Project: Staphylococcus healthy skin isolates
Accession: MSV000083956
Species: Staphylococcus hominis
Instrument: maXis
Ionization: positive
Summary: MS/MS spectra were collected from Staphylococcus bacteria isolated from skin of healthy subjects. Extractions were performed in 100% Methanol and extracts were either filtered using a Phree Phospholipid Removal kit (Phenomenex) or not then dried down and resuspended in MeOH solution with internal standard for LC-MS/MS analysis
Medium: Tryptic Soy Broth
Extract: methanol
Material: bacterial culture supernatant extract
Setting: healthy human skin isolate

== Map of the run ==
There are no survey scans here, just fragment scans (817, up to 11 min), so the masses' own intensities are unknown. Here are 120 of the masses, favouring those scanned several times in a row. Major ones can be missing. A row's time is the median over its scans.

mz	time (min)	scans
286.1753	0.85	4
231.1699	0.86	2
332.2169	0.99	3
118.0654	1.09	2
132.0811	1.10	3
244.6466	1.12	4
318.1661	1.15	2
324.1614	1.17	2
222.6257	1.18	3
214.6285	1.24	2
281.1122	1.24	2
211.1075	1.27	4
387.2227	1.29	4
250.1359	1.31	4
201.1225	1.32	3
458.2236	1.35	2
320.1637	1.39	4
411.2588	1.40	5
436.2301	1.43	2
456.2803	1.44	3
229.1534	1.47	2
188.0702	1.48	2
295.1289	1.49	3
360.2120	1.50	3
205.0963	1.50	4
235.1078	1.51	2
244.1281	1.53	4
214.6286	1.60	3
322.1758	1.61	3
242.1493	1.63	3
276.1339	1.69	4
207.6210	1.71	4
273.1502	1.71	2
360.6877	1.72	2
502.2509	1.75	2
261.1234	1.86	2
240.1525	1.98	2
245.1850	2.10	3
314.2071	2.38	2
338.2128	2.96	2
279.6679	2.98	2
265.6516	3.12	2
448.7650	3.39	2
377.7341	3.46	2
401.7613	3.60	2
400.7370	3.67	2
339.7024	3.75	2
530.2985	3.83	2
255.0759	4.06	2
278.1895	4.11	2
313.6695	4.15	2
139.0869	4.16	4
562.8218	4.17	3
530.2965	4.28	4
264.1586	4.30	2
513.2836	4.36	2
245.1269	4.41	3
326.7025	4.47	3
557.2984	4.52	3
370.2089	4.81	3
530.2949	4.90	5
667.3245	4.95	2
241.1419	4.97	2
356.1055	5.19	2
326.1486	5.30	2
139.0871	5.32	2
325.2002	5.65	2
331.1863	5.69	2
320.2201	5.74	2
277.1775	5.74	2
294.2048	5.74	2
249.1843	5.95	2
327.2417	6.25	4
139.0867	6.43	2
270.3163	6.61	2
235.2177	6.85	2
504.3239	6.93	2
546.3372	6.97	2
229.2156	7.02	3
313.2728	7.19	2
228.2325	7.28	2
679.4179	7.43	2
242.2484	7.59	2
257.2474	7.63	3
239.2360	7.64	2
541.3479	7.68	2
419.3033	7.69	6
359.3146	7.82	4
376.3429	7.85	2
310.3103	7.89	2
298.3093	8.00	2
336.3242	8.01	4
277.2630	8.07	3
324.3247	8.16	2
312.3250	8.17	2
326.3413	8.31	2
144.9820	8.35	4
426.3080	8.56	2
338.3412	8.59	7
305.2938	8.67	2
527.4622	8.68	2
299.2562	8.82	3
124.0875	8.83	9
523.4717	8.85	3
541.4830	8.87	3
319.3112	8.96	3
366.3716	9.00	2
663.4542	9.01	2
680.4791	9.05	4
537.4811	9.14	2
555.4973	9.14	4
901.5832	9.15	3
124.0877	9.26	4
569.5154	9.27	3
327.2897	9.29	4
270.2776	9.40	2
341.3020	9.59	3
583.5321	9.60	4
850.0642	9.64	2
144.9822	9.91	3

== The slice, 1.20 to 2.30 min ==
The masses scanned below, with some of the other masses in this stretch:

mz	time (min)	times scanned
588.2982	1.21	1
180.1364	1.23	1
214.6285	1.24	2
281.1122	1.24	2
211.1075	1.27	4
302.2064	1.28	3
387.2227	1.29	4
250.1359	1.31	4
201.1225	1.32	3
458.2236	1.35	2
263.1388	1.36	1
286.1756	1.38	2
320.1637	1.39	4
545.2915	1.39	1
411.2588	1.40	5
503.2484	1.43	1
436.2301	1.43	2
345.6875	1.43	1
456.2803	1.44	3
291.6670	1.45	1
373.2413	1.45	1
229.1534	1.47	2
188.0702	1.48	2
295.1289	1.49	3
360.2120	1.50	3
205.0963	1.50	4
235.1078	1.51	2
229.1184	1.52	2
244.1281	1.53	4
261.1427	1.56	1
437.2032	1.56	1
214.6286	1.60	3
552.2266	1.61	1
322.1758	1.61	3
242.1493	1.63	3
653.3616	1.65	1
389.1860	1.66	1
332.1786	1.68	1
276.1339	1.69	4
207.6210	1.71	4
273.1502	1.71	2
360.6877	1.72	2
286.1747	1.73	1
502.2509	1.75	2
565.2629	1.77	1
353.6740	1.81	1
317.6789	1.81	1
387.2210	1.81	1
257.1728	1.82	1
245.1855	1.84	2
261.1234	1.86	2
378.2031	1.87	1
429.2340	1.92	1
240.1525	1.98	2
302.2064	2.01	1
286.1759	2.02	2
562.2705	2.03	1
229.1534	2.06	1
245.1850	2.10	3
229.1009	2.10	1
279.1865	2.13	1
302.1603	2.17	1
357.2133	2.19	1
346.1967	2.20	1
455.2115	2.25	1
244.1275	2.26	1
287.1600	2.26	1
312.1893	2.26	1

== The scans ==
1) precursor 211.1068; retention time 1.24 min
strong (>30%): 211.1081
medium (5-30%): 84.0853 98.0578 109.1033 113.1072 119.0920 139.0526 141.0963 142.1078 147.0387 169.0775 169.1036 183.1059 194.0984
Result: Ion formula probably C10H15N2O3+. This scan alone may not settle the call.

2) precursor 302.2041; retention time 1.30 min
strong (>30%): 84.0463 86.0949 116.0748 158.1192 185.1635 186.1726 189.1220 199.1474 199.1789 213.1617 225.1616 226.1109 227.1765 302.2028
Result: By mass alone: 86.0949 C5H12N+.

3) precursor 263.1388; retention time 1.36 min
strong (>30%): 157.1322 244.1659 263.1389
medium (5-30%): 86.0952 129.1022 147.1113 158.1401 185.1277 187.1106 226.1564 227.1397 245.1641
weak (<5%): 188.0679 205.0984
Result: By mass alone: 147.1113 C6H15N2O2+, 86.0952 C5H12N+.

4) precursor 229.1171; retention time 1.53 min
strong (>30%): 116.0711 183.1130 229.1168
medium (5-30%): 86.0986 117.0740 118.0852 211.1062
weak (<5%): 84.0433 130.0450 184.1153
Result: Ion formula C10H17N2O4+; adduct and structure open. Likely class: Carboxylic acids and derivatives. May be an in-source fragment.
Assigned peaks:
- 84.0433 C4H6NO+
- 116.0711 C5H10NO2+
- 118.0852 C5H12NO2+
- 183.1130 C9H15N2O2+ (CH2O2 lost)
- 211.1062 C10H15N2O3+ (H2O lost)
- 229.1168 C10H17N2O4+ (precursor)

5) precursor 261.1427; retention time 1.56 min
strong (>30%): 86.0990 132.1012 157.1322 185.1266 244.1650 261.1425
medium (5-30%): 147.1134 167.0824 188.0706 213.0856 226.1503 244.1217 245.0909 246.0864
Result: C11H21N2O5+; most likely C11H20N2O5 as [M+H]+. No structure assigned. Likely class: Carboxylic acids and derivatives.
Assigned peaks:
- 132.1012 C6H14NO2+
- 147.1134 C6H15N2O2+
- 157.1322 C8H17N2O+
- 167.0824 C8H11N2O2+
- 185.1266 C9H17N2O2+ (C2H4O3 lost)
- 213.0856 C9H13N2O4+
- 261.1425 C11H21N2O5+ (precursor)

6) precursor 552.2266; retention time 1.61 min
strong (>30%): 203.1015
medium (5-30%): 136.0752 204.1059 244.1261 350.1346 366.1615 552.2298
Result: [M+H]+ of C24H33N5O10; a weak lead is CC(NC(=O)C(N)CC(=O)O)C(=O)NC(Cc1ccc(O)cc1)C(=O)N1CCCC1C(=O)NC(CO)C(=O)O or something close to it. Likely class: Polypeptides.
Assigned peaks:
- 136.0752 C8H10NO+
- 203.1015 C8H15N2O4+
- 552.2298 C24H34N5O10+ (precursor)

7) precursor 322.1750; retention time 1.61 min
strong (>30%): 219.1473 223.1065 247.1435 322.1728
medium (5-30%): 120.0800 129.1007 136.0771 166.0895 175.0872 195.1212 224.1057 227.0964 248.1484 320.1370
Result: [M+H]+ of C16H23N3O4; a weak lead is Val-Phe-Gly, CC(C)C(N)C(=O)NC(Cc1ccccc1)C(=O)NCC(=O)O or something close to it. Likely class: Polypeptides.
Assigned peaks:
- 120.0800 C8H10N+
- 129.1007 C6H13N2O+
- 136.0771 C8H10NO+
- 175.0872 C10H11N2O+
- 219.1473 C13H19N2O+
- 223.1065 C11H15N2O3+ (C5H9NO lost)
- 224.1057 C15H14NO+
- 247.1435 C14H19N2O2+ (C2H5NO2 lost)
- 322.1728 C16H24N3O4+ (precursor)

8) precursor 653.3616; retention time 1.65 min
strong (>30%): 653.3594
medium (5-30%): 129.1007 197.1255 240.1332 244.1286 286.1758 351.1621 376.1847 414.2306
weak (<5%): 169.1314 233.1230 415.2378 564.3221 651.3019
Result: C29H49N8O9+; most likely C29H48N8O9 as [M+H]+. No structure assigned. This scan alone may not settle the call.
Assigned peaks:
- 240.1332 C11H18N3O3+
- 653.3594 C29H49N8O9+ (precursor)

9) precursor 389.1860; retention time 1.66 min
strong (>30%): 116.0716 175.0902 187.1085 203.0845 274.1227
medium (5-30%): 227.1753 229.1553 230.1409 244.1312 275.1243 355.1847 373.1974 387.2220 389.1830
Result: C16H29N4O5S+; most likely C16H28N4O5S as [M+H]+. No structure assigned. Likely class: Polypeptides.
Assigned peaks:
- 116.0716 C5H10NO2+
- 175.0902 C7H15N2OS+
- 187.1085 C8H15N2O3+
- 227.1753 C12H23N2O2+
- 229.1553 C11H21N2O3+
- 274.1227 C11H20N3O3S+
- 389.1830 C16H29N4O5S+ (precursor)
Chance of each structure for C16H28N4O5S [M+H]+:
- CSCCC(NC(=O)C(C)N)C(=O)NC(C)C(=O)N1CCCC1C(=O)O (in silico) (8%)
- CSCCC(N)C(=O)NC(C)C(=O)NC(C)C(=O)N1CCCC1C(=O)O (in silico) (3%)
- none of these (89%)

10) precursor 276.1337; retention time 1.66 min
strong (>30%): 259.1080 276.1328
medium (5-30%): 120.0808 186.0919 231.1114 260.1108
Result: [M+H]+ of C14H17N3O3; a weak lead is Cyclo(S-Phe-S-Gln), NC(=O)CCC1NC(=O)C(Cc2ccccc2)NC1=O or something close to it. Likely class: Carboxylic acids and derivatives.
Assigned peaks:
- 120.0808 C8H10N+
- 186.0919 C12H12NO+ (C2H6N2O2 lost)
- 231.1114 C13H15N2O2+ (CH3NO lost)
- 259.1080 C14H15N2O3+ (NH3 lost)
- 276.1328 C14H18N3O3+ (precursor)

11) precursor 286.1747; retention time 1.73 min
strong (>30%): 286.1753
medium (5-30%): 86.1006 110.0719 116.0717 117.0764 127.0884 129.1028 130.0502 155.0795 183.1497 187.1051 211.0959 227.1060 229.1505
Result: C13H24N3O4+; most likely C13H23N3O4 as [M+H]+. No structure assigned. This scan alone may not settle the call.
Assigned peaks:
- 110.0719 C5H8N3+
- 116.0717 C5H10NO2+
- 129.1028 C6H13N2O+
- 130.0502 C5H8NO3+
- 155.0795 C7H11N2O2+
- 183.1497 C10H19N2O+
- 211.0959 C11H15O4+ (C2H9N3 lost)
- 286.1753 C13H24N3O4+ (precursor)
Chance of each structure for C13H23N3O4 [M+H]+:
- CC(C)CC(N)C(=O)NCC(=O)N1CCCC1C(=O)O (17%)
- Ile-Gly-Pro, CCC(C)C(N)C(=O)NCC(=O)N1CCCC1C(=O)O (9%)
- Gly-Leu-Pro, CC(C)CC(NC(=O)CN)C(=O)N1CCCC1C(=O)O (6%)
- Gly-Ile-Pro, CCC(C)C(NC(=O)CN)C(=O)N1CCCC1C(=O)O (4%)
- none of these (64%)

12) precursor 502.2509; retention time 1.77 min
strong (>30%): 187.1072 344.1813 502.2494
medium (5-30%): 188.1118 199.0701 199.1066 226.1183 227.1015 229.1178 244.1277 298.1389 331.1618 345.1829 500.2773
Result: Unassigned.

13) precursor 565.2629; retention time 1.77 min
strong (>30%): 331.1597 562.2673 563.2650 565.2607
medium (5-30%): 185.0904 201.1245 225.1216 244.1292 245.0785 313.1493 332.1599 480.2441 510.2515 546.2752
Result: C25H37N6O9+; most likely C25H36N6O9 as [M+H]+. No structure assigned. Likely class: Polypeptides. This scan alone may not settle the call.
Assigned peaks:
- 201.1245 C9H17N2O3+
- 244.1292 C10H18N3O4+
- 480.2441 C22H34N5O7+ (C3H3NO2 lost)
- 510.2515 C23H36N5O8+ (C2HNO lost)
- 565.2607 C25H37N6O9+ (precursor)

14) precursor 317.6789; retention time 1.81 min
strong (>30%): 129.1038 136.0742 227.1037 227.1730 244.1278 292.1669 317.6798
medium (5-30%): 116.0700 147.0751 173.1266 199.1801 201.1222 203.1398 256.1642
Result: By mass alone: 116.0700 C5H10NO2+.

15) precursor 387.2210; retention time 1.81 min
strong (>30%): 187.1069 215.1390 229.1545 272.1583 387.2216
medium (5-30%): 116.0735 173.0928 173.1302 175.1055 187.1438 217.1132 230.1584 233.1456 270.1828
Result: C17H31N4O6+; most likely C17H30N4O6 as [M+H]+. No structure assigned.
Assigned peaks:
- 173.0928 C7H13N2O3+
- 175.1055 C7H15N2O3+
- 187.1069 C8H15N2O3+
- 187.1438 C9H19N2O2+
- 215.1390 C10H19N2O3+
- 229.1545 C11H21N2O3+
- 270.1828 C13H24N3O3+
- 272.1583 C12H22N3O4+
- 387.2216 C17H31N4O6+ (precursor)

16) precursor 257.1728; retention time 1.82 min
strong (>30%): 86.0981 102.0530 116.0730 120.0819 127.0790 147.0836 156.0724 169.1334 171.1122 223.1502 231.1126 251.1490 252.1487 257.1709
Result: By mass alone: 86.0981 C5H12N+.

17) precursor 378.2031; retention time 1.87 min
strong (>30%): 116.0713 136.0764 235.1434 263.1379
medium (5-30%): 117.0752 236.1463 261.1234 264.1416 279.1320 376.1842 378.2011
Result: [M+H]+ of C19H27N3O5; a weak lead is Val-Tyr-Pro, CC(C)C(N)C(=O)NC(Cc1ccc(O)cc1)C(=O)N1CCCC1C(=O)O or something close to it. Likely class: Carboxylic acids and derivatives.
Assigned peaks:
- 116.0713 C5H10NO2+
- 136.0764 C8H10NO+
- 235.1434 C13H19N2O2+
- 261.1234 C14H17N2O3+
- 263.1379 C14H19N2O3+
- 279.1320 C14H19N2O4+ (C5H9NO lost)
- 378.2011 C19H28N3O5+ (precursor)
Chance of each structure for C19H27N3O5 [M+H]+:
- Val-Tyr-Pro, CC(C)C(N)C(=O)NC(Cc1ccc(O)cc1)C(=O)N1CCCC1C(=O)O (13%)
- Tyr-Val-Pro, CC(C)C(NC(=O)C(N)Cc1ccc(O)cc1)C(=O)N1CCCC1C(=O)O (4%)
- none of these (83%)

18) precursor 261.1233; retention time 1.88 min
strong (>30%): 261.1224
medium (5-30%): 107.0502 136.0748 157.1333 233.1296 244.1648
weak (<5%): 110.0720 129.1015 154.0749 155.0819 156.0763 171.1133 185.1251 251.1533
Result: Likely cyclo(tyrosyl-prolyl), O=C1NC(Cc2ccc(O)cc2)C(=O)N2CCCC12 or a close isomer (C14H16N2O3, [M+H]+).
Assigned peaks:
- 107.0502 C7H7O+
- 129.1015 C6H13N2O+
- 136.0748 C8H10NO+
- 155.0819 C7H11N2O2+
- 233.1296 C13H17N2O2+ (CO lost)
- 261.1224 C14H17N2O3+ (precursor)
Chance of each structure for C14H16N2O3 [M+H]+:
- cyclo(tyrosyl-prolyl), O=C1NC(Cc2ccc(O)cc2)C(=O)N2CCCC12 (45%)
- O=C1NC2CCCN(C2=O)C1Cc1ccc(O)cc1 (5%)
- none of these (50%)

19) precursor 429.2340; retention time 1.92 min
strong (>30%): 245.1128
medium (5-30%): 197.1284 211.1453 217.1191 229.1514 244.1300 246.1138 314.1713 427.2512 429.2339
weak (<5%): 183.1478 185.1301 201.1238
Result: Tentative formulas, best first: C24H33N2O5+ 0.15.

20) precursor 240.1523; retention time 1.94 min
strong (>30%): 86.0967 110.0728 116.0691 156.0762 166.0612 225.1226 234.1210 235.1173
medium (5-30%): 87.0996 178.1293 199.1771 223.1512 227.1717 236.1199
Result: By mass alone: 86.0967 C5H12N+.

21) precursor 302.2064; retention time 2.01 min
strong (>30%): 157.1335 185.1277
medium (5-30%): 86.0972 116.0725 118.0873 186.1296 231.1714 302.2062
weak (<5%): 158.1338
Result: C14H28N3O4+; most likely C14H27N3O4 as [M+H]+. No structure assigned.
Assigned peaks:
- 86.0972 C5H12N+
- 118.0873 C5H12NO2+
- 157.1335 C8H17N2O+
- 185.1277 C9H17N2O2+
- 231.1714 C11H23N2O3+ (C3H5NO lost)
- 302.2062 C14H28N3O4+ (precursor)
Chance of each structure for C14H27N3O4 [M+H]+:
- Ala-Ile-Val, CCC(C)C(NC(=O)C(C)N)C(=O)NC(C(=O)O)C(C)C (7%)
- Ala-Leu-Val, CC(C)CC(NC(=O)C(C)N)C(=O)NC(C(=O)O)C(C)C (5%)
- none of these (88%)

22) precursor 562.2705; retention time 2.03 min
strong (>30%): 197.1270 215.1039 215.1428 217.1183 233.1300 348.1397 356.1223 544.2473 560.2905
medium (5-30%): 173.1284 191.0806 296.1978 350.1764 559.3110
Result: Unknown.

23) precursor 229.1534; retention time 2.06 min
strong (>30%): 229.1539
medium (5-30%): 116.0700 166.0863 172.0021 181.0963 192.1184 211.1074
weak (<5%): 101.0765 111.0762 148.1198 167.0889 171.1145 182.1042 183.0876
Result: Ion formula C11H21N2O3+; adduct and structure open. This scan alone may not settle the call.

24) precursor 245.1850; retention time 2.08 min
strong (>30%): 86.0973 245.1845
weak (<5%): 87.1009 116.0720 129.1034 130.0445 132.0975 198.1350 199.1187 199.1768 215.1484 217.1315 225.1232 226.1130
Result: C12H25N2O3+; most likely C12H24N2O3 as [M+H]+. No structure assigned. Likely class: Carboxylic acids and derivatives.
Assigned peaks:
- 86.0973 C5H12N+
- 116.0720 C5H10NO2+
- 129.1034 C6H13N2O+
- 245.1845 C12H25N2O3+ (precursor)
Chance of each structure for C12H24N2O3 [M+H]+:
- Leucylleucine, CC(C)CC(N)C(=O)NC(CC(C)C)C(=O)O (25%)
- H-Leu-Ile-OH, CCC(C)C(NC(=O)C(N)CC(C)C)C(=O)O (12%)
- 2-(2-aminohexanoylamino)-4-methylpentanoic acid, CCCCC(N)C(=O)NC(CC(C)C)C(=O)O (5%)
- H-Ile-Leu-OH, CCC(C)C(N)C(=O)NC(CC(C)C)C(=O)O (5%)
- none of these (53%)

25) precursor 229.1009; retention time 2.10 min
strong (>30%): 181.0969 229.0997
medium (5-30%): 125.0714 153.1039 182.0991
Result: [M+H]+ of C10H16N2O2S; a weak lead is cyclo(methionylpropyl), CSCCC1NC(=O)C2CCCN2C1=O or something close to it. Likely class: Carboxylic acids and derivatives.
Assigned peaks:
- 125.0714 C6H9N2O+
- 153.1039 C8H13N2O+ (C2H4OS lost)
- 181.0969 C9H13N2O2+ (CH4S lost)
- 229.0997 C10H17N2O2S+ (precursor)

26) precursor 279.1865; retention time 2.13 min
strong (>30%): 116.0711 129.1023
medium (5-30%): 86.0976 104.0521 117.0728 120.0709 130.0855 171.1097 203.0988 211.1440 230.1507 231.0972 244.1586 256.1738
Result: By mass alone: 116.0711 C5H10NO2+, 86.0976 C5H12N+.

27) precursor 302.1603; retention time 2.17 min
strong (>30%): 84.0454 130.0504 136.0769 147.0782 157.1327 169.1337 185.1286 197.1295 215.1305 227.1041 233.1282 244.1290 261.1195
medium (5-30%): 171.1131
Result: By mass alone: 84.0454 C4H6NO+.

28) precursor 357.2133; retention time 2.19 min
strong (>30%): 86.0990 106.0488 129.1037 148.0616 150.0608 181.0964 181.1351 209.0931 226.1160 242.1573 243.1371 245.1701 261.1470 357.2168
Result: C16H29N4O5+; most likely C16H28N4O5 as [M+H]+. No structure assigned. This scan alone may not settle the call.
Assigned peaks:
- 106.0488 C3H8NO3+
- 129.1037 C6H13N2O+
- 148.0616 C5H10NO4+
- 181.0964 C9H13N2O2+
- 181.1351 C10H17N2O+
- 209.0931 C10H13N2O3+
- 226.1160 C10H16N3O3+
- 357.2168 C16H29N4O5+ (precursor)
Chance of each structure for C16H28N4O5 [M+H]+:
- Pro-Gln-Ile, CCC(C)C(NC(=O)C(CCC(N)=O)NC(=O)C1CCCN1)C(=O)O (14%)
- none of these (86%)

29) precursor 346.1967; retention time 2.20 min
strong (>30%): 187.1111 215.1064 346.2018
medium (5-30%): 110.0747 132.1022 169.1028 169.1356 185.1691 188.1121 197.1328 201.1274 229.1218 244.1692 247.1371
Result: C15H28N3O6+; most likely C15H27N3O6 as [M+H]+. No structure assigned. This scan alone may not settle the call.
Assigned peaks:
- 132.1022 C6H14NO2+
- 169.1028 C13H13+
- 187.1111 C13H15O+
- 201.1274 C14H17O+
- 215.1064 C14H15O2+
Chance of each structure for C15H27N3O6 [M+H]+:
- Val-Asp-Leu, CC(C)CC(NC(=O)C(CC(=O)O)NC(=O)C(N)C(C)C)C(=O)O (7%)
- Val-Asp-Ile, CCC(C)C(NC(=O)C(CC(=O)O)NC(=O)C(N)C(C)C)C(=O)O (5%)
- Asp-Val-Leu, CC(C)CC(NC(=O)C(NC(=O)C(N)CC(=O)O)C(C)C)C(=O)O (3%)
- none of these (85%)

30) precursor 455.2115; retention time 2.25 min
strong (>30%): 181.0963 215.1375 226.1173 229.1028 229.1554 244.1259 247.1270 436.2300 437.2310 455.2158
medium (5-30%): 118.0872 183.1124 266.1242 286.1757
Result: C20H31N4O8+; most likely C20H30N4O8 as [M+H]+. No structure assigned. This scan alone may not settle the call.
Assigned peaks:
- 118.0872 C5H12NO2+
- 181.0963 C9H13N2O2+
- 183.1124 C9H15N2O2+
- 215.1375 C10H19N2O3+
- 226.1173 C10H16N3O3+
- 229.1554 C11H21N2O3+
- 244.1259 C10H18N3O4+
- 247.1270 C10H19N2O5+
- 266.1242 C10H20NO7+
- 286.1757 C13H24N3O4+
- 455.2158 C20H31N4O8+ (precursor)
Chance of each structure for C20H30N4O8 [M+H]+:
- CC(C)C(NC(=O)C1CCCN1C(=O)C(CCC(=O)O)NC(=O)C1CCC(=O)N1)C(=O)O (in silico) (13%)
- none of these (87%)

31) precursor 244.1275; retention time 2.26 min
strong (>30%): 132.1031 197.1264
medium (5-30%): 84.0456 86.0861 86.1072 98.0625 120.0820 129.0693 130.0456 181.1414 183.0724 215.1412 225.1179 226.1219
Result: Ion formula probably C10H18N3O4+. This scan alone may not settle the call.

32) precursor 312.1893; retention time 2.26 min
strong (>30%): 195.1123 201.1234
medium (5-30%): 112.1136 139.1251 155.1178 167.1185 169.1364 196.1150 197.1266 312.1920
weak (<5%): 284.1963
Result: Tentative formulas, best first: C15H26N3O4+ 0.70; C13H27N3NaO4+ 0.09. Top candidate: [M+H]+ of C15H25N3O4. Under C15H26N3O4+: fragment formulas: 284.1963 C14H26N3O3+, 201.1234 C9H17N2O3+, 197.1266 C10H17N2O2+, 195.1123 C10H15N2O2+, 167.1185 C9H15N2O+, 155.1178 C8H15N2O+, 112.1136 C7H14N+.

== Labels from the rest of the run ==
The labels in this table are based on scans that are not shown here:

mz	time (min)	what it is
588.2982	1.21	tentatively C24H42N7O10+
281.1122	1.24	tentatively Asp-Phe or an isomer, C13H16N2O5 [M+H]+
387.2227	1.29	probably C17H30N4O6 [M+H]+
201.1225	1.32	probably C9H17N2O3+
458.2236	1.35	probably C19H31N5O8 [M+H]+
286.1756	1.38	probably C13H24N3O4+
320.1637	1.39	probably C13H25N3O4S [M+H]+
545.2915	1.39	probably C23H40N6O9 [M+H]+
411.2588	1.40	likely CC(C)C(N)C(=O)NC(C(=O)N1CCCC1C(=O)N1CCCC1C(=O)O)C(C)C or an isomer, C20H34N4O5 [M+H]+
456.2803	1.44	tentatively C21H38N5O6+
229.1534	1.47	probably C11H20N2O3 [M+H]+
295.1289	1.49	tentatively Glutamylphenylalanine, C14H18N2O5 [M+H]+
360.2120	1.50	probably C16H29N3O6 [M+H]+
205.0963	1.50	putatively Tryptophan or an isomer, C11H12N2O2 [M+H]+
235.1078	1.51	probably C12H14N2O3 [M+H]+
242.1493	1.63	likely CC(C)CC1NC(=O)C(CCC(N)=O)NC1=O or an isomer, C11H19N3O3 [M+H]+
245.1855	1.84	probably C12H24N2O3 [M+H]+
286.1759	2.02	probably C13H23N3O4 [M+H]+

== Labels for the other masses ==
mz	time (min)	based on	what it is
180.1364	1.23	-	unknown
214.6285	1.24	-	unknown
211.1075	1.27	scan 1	tentatively C10H15N2O3+
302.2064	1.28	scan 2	unknown
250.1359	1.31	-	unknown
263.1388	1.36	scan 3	unknown
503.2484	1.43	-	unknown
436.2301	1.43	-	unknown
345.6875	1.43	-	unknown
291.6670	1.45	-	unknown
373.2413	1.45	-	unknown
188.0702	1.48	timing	probably [M+H-NH3]+ of the molecule that gives 205.0963 (putatively Tryptophan or an isomer)
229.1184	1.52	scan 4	C10H17N2O4+
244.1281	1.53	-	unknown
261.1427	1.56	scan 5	probably C11H20N2O5 [M+H]+
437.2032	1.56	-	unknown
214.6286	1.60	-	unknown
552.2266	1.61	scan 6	tentatively CC(NC(=O)C(N)CC(=O)O)C(=O)NC(Cc1ccc(O)cc1)C(=O)N1CCCC1C(=O)NC(CO)C(=O)O or an isomer, C24H33N5O10 [M+H]+
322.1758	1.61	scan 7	tentatively Val-Phe-Gly or an isomer, C16H23N3O4 [M+H]+
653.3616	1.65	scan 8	probably C29H48N8O9 [M+H]+
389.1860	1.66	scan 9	probably C16H28N4O5S [M+H]+
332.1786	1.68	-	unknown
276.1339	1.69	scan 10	tentatively Cyclo(S-Phe-S-Gln) or an isomer, C14H17N3O3 [M+H]+
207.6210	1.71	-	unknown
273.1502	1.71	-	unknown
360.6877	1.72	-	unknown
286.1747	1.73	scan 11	probably C13H23N3O4 [M+H]+
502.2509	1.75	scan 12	unknown
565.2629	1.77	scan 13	probably C25H36N6O9 [M+H]+
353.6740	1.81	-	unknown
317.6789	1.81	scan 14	unknown
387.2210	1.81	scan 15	probably C17H30N4O6 [M+H]+
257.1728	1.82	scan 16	unknown
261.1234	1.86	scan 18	likely cyclo(tyrosyl-prolyl) or an isomer, C14H16N2O3 [M+H]+
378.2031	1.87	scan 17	tentatively Val-Tyr-Pro or an isomer, C19H27N3O5 [M+H]+
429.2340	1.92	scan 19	unknown
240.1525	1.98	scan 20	unknown
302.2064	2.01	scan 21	probably C14H27N3O4 [M+H]+
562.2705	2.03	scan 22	unknown
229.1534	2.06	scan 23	probably C11H21N2O3+
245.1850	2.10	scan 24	probably C12H24N2O3 [M+H]+
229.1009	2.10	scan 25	tentatively cyclo(methionylpropyl) or an isomer, C10H16N2O2S [M+H]+
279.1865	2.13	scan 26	unknown
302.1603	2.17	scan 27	unknown
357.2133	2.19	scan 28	probably C16H28N4O5 [M+H]+
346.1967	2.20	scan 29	probably C15H27N3O6 [M+H]+
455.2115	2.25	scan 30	probably C20H30N4O8 [M+H]+
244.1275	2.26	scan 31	tentatively C10H18N3O4+
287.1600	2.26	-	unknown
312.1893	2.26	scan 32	unknown

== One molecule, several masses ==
- At 1.50 min, 2 masses probably come from one molecule, putatively Tryptophan or an isomer (C11H12N2O2): 205.0963 [M+H]+ and 188.0702 [M+H-NH3]+.